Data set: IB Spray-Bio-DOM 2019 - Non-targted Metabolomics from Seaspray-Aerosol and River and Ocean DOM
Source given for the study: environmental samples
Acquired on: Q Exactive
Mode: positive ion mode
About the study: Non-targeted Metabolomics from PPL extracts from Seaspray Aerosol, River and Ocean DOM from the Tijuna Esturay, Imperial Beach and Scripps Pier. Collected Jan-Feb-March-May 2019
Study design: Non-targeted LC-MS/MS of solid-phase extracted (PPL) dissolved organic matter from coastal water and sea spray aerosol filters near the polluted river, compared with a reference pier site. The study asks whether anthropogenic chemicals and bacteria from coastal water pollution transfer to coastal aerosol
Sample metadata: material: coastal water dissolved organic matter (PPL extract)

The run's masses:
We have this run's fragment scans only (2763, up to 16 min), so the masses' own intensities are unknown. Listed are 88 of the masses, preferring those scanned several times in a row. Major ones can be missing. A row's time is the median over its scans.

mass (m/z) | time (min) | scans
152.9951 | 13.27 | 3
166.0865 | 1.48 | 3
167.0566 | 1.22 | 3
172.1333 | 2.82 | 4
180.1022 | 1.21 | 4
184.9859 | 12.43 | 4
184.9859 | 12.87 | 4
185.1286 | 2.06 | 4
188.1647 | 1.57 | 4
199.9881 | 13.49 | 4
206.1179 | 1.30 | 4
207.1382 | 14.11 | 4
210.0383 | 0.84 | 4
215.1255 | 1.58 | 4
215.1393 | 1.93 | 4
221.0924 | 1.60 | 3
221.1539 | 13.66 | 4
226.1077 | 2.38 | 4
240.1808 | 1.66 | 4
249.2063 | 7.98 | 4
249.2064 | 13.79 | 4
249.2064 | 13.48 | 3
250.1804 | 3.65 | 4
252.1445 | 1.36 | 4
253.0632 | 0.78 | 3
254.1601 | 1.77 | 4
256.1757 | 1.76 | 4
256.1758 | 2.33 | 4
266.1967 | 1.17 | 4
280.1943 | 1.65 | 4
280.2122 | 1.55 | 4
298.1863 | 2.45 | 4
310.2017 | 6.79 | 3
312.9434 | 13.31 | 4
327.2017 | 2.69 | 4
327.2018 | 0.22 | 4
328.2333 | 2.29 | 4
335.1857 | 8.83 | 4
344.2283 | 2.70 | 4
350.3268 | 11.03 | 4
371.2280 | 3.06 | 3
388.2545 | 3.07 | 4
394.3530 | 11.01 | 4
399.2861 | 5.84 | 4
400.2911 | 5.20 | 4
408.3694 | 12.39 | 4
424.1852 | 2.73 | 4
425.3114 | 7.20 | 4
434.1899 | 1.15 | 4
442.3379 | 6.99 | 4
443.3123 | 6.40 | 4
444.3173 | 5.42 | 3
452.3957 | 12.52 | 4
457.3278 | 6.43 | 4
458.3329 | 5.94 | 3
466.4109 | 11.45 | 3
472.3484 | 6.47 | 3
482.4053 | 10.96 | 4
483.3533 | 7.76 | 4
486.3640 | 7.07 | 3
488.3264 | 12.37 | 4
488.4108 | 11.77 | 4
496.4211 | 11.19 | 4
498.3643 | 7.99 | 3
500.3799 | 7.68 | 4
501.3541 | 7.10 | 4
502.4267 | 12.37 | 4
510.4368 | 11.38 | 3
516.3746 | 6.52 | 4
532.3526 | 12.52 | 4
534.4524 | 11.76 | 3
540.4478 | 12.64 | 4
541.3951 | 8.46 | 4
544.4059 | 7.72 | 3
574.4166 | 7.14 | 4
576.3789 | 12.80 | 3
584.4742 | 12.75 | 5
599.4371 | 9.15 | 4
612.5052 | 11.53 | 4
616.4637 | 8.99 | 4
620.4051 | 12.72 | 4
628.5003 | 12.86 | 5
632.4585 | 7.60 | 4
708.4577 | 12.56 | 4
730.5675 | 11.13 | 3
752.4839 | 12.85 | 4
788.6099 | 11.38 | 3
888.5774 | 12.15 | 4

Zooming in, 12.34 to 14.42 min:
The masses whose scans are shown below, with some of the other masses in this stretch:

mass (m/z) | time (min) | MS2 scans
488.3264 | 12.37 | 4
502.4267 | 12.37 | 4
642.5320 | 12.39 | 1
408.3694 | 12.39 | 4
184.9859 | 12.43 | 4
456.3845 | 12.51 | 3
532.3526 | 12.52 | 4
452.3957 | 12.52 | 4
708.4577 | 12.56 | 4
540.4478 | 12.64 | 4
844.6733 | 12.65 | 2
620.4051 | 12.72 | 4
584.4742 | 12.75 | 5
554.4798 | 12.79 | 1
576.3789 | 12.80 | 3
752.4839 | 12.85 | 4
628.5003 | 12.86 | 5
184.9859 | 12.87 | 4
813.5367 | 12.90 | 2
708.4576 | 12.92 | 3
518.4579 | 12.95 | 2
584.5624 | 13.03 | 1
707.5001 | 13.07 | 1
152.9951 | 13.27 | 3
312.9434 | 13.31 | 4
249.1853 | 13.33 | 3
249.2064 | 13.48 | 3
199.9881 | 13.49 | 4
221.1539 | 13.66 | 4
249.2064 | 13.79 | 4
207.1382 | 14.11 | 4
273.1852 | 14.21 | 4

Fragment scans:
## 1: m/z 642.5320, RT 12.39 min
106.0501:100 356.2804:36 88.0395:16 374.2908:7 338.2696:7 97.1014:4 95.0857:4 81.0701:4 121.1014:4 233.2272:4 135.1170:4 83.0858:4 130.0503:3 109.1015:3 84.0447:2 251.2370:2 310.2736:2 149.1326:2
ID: Likely formula C37H71NO7 ([M+H]+, ion C37H72NO7+). Confidence 0.97. Likely class: Carboxylic acids and derivatives.
Fragment ions: 374.2908 = C20H40NO5+ | 356.2804 = C20H38NO4+ | 338.2696 = C20H36NO3+ | 121.1014 = C9H13+ | 106.0501 = C3H8NO3+ | 97.1014 = C7H13+ | 95.0857 = C7H11+ | 88.0395 = C3H6NO2+ | 81.0701 = C6H9+
Chance of each structure for C37H71NO7 [M+H]+: CC(C)CCCCCCCCCCCC(O)CC(=O)OC(CCCCCCCCCCCC(C)C)CC(=O)NC(CO)C(=O)O (in silico), p=0.14 | other, p=0.86

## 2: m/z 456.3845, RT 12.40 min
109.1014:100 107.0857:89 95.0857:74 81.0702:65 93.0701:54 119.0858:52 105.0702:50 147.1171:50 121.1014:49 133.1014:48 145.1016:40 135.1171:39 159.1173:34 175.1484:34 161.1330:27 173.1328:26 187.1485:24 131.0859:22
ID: Likely formula C30H46O2 ([M+NH4]+, ion C30H50NO2+). Confidence 0.94.
Fragment ions: 187.1485 = C14H19+ | 175.1484 = C13H19+ | 173.1328 = C13H17+ | 161.1330 = C12H17+ | 159.1173 = C12H15+ | 147.1171 = C11H15+ | 145.1016 = C11H13+ | 135.1171 = C10H15+ | 131.0859 = C10H11+ | 121.1014 = C9H13+ | 119.0858 = C9H11+ | 109.1014 = C8H13+ | 107.0857 = C8H11+ | 105.0702 = C8H9+ | 95.0857 = C7H11+ | 93.0701 = C7H9+ | 81.0702 = C6H9+

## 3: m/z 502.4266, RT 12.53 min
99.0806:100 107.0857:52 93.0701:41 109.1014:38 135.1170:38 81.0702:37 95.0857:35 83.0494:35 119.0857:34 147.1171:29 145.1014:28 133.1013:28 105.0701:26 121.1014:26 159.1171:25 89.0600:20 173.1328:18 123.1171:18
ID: Likely formula C32H52O3 ([M+NH4]+, ion C32H56NO3+). Confidence 0.98.
Fragment ions: 173.1328 = C13H17+ | 159.1171 = C12H15+ | 147.1171 = C11H15+ | 145.1014 = C11H13+ | 135.1170 = C10H15+ | 123.1171 = C9H15+ | 121.1014 = C9H13+ | 119.0857 = C9H11+ | 109.1014 = C8H13+ | 107.0857 = C8H11+ | 105.0701 = C8H9+ | 99.0806 = C6H11O+ | 95.0857 = C7H11+ | 93.0701 = C7H9+ | 83.0494 = C5H7O+ | 81.0702 = C6H9+

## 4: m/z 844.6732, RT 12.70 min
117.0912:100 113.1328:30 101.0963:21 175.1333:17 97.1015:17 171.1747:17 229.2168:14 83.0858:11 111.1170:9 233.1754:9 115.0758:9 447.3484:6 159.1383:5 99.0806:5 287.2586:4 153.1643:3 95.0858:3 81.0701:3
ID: Likely formula C44H90O13 ([M+NH4]+, ion C44H94NO13+). Confidence 0.92. Likely class: Organooxygen compounds.
Fragment ions: 447.3484 = C28H47O4+ | 287.2586 = C17H35O3+ | 233.1754 = C12H25O4+ | 229.2168 = C14H29O2+ | 175.1333 = C9H19O3+ | 171.1747 = C11H23O+ | 159.1383 = C9H19O2+ | 117.0912 = C6H13O2+ | 115.0758 = C6H11O2+ | 113.1328 = C8H17+ | 111.1170 = C8H15+ | 101.0963 = C6H13O+ | 99.0806 = C6H11O+ | 97.1015 = C7H13+ | 83.0858 = C6H11+
Chance of each structure for C44H90O13 [M+NH4]+: CCCCCCCCOCC(C)OCC(C)OCC(C)OCC(C)OCC(C)OCC(C)OCC(C)OCC(C)OCC(C)OCC(C)OCC(C)OCC(C)O (in silico), p=0.12 | other, p=0.88

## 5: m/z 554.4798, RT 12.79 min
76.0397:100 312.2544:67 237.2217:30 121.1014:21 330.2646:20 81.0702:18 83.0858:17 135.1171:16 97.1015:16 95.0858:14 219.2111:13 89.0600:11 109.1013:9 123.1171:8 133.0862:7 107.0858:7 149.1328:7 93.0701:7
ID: Likely formula C33H63NO5 ([M+H]+, ion C33H64NO5+). Confidence 0.97.
Fragment ions: 330.2646 = C18H36NO4+ | 312.2544 = C18H34NO3+ | 237.2217 = C16H29O+ | 219.2111 = C16H27+ | 149.1328 = C11H17+ | 135.1171 = C10H15+ | 123.1171 = C9H15+ | 121.1014 = C9H13+ | 109.1013 = C8H13+ | 107.0858 = C8H11+ | 97.1015 = C7H13+ | 95.0858 = C7H11+ | 93.0701 = C7H9+ | 83.0858 = C6H11+ | 81.0702 = C6H9+ | 76.0397 = C2H6NO2+
Chance of each structure for C33H63NO5 [M+H]+: Topostin B-553, CCCCCCCCCCCCCC(CC(=O)NCC(=O)O)OC(=O)CCCCCCCCCCCC(C)C, p=0.15 | CC(C)CCCCCCCCCCCC(=O)OC(CCCCCCCCCCC(C)C)CC(=O)NCC(=O)O, p=0.12 | other, p=0.73

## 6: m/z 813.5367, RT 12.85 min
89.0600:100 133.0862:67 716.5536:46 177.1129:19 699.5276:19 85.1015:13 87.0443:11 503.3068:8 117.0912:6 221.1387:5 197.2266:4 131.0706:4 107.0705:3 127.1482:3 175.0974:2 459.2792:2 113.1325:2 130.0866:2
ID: Low-mass fragments fit 117.0912 C6H13O2+, 89.0600 C4H9O2+, 87.0443 C4H7O2+, 85.1015 C6H13+. Commonly read as 89.0600 (polyethylene glycol unit), though other structures fit. Formula: undetermined. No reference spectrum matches.

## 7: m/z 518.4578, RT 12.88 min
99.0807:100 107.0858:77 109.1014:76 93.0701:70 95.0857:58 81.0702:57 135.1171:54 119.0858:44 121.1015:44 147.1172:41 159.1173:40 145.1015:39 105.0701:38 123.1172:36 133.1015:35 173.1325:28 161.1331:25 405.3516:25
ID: Ion formula probably C33H60NO3+. This ion alone may not settle the call. Confidence 0.75.
Fragment ions: 405.3516 = C30H45+ | 173.1325 = C13H17+ | 161.1331 = C12H17+ | 159.1173 = C12H15+ | 147.1172 = C11H15+ | 145.1015 = C11H13+ | 135.1171 = C10H15+ | 123.1172 = C9H15+ | 121.1015 = C9H13+ | 119.0858 = C9H11+ | 109.1014 = C8H13+ | 107.0858 = C8H11+ | 105.0701 = C8H9+ | 99.0807 = C6H11O+ | 95.0857 = C7H11+ | 93.0701 = C7H9+ | 81.0702 = C6H9+

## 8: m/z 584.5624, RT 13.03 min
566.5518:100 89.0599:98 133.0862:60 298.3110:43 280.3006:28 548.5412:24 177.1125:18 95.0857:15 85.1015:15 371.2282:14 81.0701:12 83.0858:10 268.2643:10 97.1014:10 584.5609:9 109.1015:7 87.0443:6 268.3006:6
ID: Likely formula C36H73NO4 ([M+H]+, ion C36H74NO4+). Confidence 0.99. Likely class: Sphingolipids.
Fragment ions: 584.5609 = precursor | 566.5518 = C36H72NO3+ (H2O lost) | 548.5412 = C36H70NO2+ (2 H2O lost) | 298.3110 = C19H40NO+ | 280.3006 = C19H38N+ | 268.3006 = C18H38N+ | 268.2643 = C17H34NO+ | 109.1015 = C8H13+ | 97.1014 = C7H13+ | 95.0857 = C7H11+ | 87.0443 = C4H7O2+ | 85.1015 = C6H13+ | 83.0858 = C6H11+ | 81.0701 = C6H9+

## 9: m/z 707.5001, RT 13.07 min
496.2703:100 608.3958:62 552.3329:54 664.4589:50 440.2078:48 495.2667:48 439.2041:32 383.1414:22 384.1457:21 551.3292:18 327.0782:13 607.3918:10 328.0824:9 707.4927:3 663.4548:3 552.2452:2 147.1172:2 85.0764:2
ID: Tentative formulas, best first: C43H67N2O6+ 0.15. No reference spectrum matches.

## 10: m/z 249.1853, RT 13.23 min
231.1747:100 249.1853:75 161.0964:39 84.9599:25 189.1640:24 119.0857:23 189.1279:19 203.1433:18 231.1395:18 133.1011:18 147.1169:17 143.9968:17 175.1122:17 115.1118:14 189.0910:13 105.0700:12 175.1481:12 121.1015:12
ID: Likely formula C16H24O2 ([M+H]+, ion C16H25O2+). Confidence 0.80.
Fragment ions: 249.1853 = precursor | 231.1747 = C16H23O+ (H2O lost) | 203.1433 = C14H19O+ (C2H6O lost) | 189.1640 = C14H21+ (C2H4O2 lost) | 189.1279 = C13H17O+ (C3H8O lost) | 175.1481 = C13H19+ (C3H6O2 lost) | 175.1122 = C12H15O+ (C4H10O lost) | 161.0964 = C11H13O+ (C5H12O lost) | 147.1169 = C11H15+ | 121.1015 = C9H13+ | 119.0857 = C9H11+ | 115.1118 = C7H15O+ | 105.0700 = C8H9+

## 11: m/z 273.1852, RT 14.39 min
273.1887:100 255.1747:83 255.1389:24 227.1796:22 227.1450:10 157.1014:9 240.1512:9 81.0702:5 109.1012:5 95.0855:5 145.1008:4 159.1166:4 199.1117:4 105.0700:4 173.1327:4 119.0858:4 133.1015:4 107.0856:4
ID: Neutral losses: H2O to 255.1747, CH2O2 to 227.1796. Tentative formulas, best first: C18H25O2+ 0.95. Under C18H25O2+: assigned ions: 255.1747 C18H23O+, 227.1796 C17H23+, 199.1117 C14H15O+, 173.1327 C13H17+, 159.1166 C12H15+, 157.1014 C12H13+, 145.1008 C11H13+, 119.0858 C9H11+, 109.1012 C8H13+, 107.0856 C8H11+, 105.0700 C8H9+, 95.0855 C7H11+, 81.0702 C6H9+. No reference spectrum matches.

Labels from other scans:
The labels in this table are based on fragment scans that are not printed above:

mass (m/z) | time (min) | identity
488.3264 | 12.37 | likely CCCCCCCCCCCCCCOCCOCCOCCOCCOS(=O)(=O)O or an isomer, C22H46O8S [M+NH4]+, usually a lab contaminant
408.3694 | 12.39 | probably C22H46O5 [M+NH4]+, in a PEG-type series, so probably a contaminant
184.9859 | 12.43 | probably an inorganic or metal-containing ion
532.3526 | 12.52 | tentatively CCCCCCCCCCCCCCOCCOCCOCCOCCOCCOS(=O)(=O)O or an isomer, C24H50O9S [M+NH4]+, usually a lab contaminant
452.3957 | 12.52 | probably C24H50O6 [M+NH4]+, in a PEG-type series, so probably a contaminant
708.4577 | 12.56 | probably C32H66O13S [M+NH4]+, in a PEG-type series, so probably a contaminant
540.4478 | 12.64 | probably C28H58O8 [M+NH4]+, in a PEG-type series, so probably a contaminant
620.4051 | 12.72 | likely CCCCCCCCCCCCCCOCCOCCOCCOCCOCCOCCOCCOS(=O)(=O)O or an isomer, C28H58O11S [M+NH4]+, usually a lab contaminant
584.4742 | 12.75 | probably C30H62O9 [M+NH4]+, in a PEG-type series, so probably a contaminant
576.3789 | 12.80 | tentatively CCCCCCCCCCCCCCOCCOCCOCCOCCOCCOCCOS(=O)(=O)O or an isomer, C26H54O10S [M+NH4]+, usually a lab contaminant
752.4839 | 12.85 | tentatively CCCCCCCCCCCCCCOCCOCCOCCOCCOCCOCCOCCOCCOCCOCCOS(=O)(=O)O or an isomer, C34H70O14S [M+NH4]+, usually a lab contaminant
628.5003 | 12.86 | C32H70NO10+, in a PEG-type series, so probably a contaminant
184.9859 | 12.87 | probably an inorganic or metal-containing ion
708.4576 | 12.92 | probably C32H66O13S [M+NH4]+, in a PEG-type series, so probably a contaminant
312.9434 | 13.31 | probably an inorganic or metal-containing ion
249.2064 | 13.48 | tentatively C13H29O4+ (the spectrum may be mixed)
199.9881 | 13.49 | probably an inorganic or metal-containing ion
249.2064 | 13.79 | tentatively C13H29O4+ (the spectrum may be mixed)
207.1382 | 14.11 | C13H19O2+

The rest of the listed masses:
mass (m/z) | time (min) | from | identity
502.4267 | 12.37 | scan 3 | probably C32H52O3 [M+NH4]+
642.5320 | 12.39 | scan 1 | probably C37H71NO7 [M+H]+
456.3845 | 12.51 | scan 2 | probably C30H46O2 [M+NH4]+
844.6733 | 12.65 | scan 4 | probably C44H90O13 [M+NH4]+
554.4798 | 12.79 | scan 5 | probably C33H63NO5 [M+H]+
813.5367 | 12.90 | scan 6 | unassigned
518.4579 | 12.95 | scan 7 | tentatively C33H60NO3+
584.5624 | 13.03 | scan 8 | probably C36H73NO4 [M+H]+
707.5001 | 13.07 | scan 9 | unassigned
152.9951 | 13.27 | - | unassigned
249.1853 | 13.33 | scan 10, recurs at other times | probably C16H24O2 [M+H]+ (perhaps background, or a peak's tail)
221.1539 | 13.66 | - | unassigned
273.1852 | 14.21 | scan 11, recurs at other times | unassigned (perhaps background, or a peak's tail)